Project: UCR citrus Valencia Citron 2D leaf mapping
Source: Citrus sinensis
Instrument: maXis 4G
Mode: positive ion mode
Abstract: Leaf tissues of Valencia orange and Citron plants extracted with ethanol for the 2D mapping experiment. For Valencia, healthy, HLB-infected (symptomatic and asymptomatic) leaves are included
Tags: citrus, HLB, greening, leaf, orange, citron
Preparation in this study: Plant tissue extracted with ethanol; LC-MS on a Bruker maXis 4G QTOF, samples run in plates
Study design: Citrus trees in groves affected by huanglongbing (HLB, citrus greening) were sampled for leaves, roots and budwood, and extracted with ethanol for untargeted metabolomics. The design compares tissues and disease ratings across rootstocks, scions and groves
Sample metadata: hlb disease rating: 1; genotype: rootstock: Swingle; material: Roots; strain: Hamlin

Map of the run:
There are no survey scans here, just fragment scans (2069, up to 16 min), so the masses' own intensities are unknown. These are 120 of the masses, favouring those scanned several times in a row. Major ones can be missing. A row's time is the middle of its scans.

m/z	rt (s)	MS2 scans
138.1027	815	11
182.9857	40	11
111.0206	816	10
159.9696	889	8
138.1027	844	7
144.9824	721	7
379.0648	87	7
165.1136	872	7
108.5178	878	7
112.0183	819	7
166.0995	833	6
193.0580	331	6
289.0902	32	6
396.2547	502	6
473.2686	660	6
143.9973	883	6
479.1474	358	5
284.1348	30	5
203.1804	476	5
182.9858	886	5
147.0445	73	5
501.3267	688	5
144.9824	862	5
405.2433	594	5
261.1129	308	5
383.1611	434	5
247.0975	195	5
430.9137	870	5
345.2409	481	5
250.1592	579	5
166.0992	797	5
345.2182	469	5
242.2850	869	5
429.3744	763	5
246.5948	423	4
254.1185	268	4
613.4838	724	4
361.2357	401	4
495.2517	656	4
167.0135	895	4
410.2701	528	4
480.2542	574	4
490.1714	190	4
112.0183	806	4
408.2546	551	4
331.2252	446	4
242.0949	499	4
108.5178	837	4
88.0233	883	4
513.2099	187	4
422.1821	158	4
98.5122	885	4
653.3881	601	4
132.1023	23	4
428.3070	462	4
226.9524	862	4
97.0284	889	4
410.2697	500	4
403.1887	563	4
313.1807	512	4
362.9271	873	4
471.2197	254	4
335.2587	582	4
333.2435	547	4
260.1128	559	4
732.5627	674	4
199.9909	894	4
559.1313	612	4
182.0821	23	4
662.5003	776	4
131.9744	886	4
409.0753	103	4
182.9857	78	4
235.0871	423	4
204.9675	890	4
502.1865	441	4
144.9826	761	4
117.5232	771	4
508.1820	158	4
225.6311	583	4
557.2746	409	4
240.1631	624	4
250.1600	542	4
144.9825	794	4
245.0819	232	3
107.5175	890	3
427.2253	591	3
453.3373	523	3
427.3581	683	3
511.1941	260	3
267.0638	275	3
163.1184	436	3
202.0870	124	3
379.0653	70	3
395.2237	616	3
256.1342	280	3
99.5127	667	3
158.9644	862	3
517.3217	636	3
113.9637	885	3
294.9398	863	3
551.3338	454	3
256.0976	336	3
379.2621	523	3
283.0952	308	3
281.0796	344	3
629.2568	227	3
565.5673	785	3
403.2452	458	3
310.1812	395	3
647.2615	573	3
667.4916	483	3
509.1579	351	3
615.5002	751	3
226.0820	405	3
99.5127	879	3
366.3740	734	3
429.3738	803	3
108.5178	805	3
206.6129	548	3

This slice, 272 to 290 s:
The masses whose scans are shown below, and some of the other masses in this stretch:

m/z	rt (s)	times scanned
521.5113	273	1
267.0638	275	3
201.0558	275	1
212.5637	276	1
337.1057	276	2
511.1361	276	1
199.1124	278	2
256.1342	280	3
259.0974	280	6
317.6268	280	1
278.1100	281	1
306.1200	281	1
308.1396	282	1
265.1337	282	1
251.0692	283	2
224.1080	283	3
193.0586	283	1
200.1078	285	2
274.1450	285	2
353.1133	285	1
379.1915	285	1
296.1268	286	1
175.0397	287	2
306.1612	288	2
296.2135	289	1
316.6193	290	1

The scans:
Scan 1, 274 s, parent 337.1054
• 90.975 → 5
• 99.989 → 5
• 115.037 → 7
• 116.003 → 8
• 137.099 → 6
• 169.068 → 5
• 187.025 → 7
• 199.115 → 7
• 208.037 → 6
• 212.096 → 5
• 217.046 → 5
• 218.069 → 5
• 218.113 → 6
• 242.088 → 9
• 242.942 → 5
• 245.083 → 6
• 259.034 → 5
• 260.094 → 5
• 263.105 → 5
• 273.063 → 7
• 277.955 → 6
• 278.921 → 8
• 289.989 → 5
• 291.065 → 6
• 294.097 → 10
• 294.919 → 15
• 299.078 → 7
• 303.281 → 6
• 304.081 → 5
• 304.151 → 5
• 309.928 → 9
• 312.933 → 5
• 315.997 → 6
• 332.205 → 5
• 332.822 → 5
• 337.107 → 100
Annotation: The ion is C18H18NaO5+. This ion alone may not settle the call.

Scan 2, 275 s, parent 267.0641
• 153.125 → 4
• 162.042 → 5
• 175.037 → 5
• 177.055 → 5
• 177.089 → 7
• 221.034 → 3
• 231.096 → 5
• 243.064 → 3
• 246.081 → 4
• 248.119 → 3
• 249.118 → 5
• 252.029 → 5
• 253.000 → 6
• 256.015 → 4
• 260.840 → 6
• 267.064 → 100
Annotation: The ion is C14H12NaO4+. This ion alone may not settle the call.

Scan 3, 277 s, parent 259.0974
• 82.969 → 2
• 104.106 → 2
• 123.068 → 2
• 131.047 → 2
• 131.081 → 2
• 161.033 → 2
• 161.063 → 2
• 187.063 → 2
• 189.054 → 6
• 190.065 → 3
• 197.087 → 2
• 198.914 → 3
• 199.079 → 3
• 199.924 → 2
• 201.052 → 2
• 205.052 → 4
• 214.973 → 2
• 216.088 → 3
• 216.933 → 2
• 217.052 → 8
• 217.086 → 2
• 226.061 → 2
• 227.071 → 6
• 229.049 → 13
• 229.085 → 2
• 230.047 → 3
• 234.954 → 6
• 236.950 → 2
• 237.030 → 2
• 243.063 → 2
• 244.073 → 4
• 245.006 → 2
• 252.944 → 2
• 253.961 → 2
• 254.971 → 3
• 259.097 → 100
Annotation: The ion is C15H15O4+.

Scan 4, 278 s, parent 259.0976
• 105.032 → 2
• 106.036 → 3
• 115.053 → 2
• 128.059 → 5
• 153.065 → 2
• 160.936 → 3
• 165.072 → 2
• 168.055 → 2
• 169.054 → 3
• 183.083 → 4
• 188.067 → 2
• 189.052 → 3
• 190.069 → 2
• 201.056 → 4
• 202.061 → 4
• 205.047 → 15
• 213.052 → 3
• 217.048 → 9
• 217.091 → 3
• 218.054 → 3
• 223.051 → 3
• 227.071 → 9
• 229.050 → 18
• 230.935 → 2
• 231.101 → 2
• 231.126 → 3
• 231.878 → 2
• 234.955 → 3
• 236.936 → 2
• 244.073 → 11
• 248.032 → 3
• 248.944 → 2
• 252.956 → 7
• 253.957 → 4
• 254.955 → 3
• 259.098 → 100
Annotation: The ion is C15H15O4+.

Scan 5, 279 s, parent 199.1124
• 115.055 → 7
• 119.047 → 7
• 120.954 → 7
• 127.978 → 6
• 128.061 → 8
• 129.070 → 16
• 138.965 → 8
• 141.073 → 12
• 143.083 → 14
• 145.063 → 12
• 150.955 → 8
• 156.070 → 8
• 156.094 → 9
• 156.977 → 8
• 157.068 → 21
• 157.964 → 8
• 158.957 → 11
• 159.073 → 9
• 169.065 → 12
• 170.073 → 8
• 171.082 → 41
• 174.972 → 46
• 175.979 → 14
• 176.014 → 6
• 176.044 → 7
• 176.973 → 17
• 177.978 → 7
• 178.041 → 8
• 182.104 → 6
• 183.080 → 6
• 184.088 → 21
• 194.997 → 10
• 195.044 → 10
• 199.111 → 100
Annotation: The ion is C14H15O+. This scan alone may not settle the call.

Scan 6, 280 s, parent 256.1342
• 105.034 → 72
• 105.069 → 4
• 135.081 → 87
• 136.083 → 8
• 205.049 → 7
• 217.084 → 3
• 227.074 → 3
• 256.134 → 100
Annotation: The ion is C16H18NO2+. Class: Benzene and substituted derivatives.
Fragment ions:
105.034: C7H5O+
135.081: C9H11O+
256.134: precursor

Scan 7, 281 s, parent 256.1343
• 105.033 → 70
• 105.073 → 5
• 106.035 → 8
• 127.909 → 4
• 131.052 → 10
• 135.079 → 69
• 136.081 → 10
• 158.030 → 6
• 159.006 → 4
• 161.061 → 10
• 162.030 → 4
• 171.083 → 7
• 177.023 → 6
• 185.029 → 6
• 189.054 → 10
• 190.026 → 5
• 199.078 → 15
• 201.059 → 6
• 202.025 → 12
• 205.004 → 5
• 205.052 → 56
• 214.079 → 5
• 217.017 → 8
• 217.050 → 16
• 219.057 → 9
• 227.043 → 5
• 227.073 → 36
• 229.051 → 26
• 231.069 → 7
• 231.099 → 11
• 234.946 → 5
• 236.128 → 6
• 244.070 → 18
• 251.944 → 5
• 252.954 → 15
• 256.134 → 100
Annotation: Ion formula probably C16H18NO2+.

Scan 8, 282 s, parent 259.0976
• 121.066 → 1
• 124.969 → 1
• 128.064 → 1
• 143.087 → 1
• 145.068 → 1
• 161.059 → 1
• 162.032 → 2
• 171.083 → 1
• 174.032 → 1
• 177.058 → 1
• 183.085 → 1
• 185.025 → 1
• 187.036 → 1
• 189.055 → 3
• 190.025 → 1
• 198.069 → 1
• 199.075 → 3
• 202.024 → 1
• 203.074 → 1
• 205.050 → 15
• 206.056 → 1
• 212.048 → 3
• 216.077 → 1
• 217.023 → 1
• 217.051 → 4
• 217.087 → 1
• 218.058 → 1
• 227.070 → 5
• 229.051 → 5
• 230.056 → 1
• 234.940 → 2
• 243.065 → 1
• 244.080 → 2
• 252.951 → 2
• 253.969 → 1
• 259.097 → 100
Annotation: The ion is C15H15O4+.
Fragment ions:
121.066: C8H9O+
143.087: C11H11+
161.059: C10H9O2+ loss of C5H6O2
162.032: C9H6O3+•
189.055: C11H9O3+ loss of C4H6O
199.075: C13H11O2+ loss of C2H4O2
205.050: C11H9O4+ loss of C4H6
212.048: C13H8O3+•
217.051: C12H9O4+ loss of C3H6
217.087: C13H13O3+ loss of C2H2O
227.070: C14H11O3+ loss of CH4O
229.051: C13H9O4+ loss of C2H6
243.065: C14H11O4+ loss of CH4
259.097: precursor

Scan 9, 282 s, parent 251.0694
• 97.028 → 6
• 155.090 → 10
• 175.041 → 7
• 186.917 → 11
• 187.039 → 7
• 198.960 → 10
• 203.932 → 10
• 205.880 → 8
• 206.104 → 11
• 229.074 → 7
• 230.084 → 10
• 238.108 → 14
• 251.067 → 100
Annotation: The ion is C14H12NaO3+. This ion alone may not settle the call.

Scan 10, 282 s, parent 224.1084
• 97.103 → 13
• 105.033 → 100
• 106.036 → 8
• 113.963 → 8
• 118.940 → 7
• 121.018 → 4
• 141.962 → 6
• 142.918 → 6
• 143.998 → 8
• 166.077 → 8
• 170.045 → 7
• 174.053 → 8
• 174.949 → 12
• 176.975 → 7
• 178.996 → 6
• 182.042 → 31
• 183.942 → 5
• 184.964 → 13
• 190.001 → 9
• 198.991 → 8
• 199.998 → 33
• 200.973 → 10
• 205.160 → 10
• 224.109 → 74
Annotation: The ion is C15H14NO+. This scan alone may not settle the call.

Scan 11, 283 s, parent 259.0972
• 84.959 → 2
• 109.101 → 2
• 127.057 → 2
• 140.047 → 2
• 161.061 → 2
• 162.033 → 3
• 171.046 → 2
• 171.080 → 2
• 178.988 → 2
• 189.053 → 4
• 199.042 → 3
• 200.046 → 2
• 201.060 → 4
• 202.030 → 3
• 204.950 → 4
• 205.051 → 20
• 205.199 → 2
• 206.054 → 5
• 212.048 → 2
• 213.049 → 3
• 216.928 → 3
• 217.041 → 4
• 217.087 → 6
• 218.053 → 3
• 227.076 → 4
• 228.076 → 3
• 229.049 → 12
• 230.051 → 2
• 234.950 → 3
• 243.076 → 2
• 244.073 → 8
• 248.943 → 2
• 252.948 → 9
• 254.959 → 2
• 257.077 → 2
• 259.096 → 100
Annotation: The ion is C15H15O4+.

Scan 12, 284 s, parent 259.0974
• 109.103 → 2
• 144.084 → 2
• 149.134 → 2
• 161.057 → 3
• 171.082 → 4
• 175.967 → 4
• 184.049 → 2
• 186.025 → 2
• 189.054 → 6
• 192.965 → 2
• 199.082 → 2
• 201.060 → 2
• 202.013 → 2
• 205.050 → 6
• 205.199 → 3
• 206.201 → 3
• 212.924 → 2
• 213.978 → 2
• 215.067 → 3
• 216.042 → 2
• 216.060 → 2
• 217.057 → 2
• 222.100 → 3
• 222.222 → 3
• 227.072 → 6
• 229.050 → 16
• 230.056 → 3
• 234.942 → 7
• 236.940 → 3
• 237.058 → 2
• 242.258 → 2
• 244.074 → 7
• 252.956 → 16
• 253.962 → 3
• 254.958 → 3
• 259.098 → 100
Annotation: The ion is C15H15O4+.

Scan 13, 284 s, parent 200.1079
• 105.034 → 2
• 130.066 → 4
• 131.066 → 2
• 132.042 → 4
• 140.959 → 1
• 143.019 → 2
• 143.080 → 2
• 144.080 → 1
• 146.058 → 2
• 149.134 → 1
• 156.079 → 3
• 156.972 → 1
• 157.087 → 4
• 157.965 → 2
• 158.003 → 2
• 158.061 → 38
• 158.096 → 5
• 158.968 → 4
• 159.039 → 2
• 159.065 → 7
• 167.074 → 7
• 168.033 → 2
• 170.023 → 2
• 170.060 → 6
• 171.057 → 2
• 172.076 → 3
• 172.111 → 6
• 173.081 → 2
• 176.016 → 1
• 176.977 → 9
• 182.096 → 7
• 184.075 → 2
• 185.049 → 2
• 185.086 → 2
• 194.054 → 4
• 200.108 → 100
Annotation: The ion is C13H14NO+. This scan alone may not settle the call.
Possible structures for C13H13NO [M+H]+ (probability):
1,2,3,4-Tetrahydro-acridin-9-ol, Oc1c2c(nc3ccccc13)CCCC2: 17%
3-(3'-Methyl-2'-butenylidene)-2-indolinone, CC(C)=CC=C1C(=O)Nc2ccccc21: 12%
2-(3-methylbut-2-enylidene)-1H-indol-3-one, CC(C)=CC=C1Nc2ccccc2C1=O: 7%
none of these: 64%
Fragment ions:
130.066: C9H8N+ loss of C4H6O
158.061: C10H8NO+ loss of C3H6
158.096: C11H12N+ loss of C2H2O
167.074: C12H9N+•
170.060: C11H8NO+ loss of C2H6
172.076: C11H10NO+ loss of C2H4
182.096: C13H12N+ loss of H2O
184.075: C12H10NO+ loss of CH4
200.108: precursor

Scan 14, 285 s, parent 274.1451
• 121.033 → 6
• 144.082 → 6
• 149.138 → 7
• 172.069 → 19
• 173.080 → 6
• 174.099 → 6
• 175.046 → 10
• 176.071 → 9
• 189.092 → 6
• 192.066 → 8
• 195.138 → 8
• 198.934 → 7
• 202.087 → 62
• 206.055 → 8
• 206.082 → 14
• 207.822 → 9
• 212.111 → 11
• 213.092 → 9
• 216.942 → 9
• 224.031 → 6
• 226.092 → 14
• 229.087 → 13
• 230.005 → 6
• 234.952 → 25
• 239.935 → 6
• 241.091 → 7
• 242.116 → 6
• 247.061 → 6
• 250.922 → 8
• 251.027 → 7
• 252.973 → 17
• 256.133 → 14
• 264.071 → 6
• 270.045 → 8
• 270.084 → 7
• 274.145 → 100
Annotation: Ion formula probably C16H20NO3+.

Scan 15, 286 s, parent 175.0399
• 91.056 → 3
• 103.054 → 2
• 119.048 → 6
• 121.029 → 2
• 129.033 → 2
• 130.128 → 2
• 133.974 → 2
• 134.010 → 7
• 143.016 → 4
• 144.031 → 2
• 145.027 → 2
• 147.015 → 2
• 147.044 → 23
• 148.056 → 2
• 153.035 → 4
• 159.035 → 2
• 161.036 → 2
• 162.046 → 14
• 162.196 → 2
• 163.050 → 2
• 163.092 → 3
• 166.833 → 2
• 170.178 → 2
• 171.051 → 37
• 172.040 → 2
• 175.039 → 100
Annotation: Ion formula probably C10H7O3+.

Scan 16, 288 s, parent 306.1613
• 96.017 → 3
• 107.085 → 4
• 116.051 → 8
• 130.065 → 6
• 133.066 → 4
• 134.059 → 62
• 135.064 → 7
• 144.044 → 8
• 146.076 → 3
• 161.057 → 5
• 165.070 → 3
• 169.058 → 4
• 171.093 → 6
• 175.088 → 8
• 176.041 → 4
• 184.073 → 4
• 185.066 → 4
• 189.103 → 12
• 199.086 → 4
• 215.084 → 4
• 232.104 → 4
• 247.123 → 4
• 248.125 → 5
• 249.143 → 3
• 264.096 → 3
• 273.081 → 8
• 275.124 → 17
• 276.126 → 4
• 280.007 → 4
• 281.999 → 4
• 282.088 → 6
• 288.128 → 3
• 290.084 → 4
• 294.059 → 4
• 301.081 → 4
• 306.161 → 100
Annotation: Ion formula probably C19H20N3O+. This scan alone may not settle the call.

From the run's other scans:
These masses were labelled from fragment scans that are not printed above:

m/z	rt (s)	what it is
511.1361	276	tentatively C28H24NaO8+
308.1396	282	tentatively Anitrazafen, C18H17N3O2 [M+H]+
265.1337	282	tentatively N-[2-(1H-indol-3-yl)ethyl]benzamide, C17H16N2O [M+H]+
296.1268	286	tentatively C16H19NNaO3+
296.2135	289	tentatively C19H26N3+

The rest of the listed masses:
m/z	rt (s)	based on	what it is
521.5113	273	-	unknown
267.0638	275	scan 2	probably C14H12NaO4+
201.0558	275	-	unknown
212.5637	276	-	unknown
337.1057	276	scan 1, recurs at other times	probably C18H18NaO5+ (perhaps background, or a peak's tail)
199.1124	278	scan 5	probably C14H15O+
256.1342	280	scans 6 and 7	C16H18NO2+
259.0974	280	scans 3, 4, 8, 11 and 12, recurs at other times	probably C15H15O4+ (perhaps background, or a peak's tail)
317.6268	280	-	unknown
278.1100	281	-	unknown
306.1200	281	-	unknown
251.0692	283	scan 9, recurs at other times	probably C14H12NaO3+ (perhaps background, or a peak's tail)
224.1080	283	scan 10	probably C15H14NO+
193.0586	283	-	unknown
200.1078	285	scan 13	probably C13H14NO+
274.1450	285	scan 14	tentatively C16H20NO3+
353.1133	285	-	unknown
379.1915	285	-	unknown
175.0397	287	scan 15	tentatively C10H7O3+
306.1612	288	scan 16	tentatively C19H20N3O+
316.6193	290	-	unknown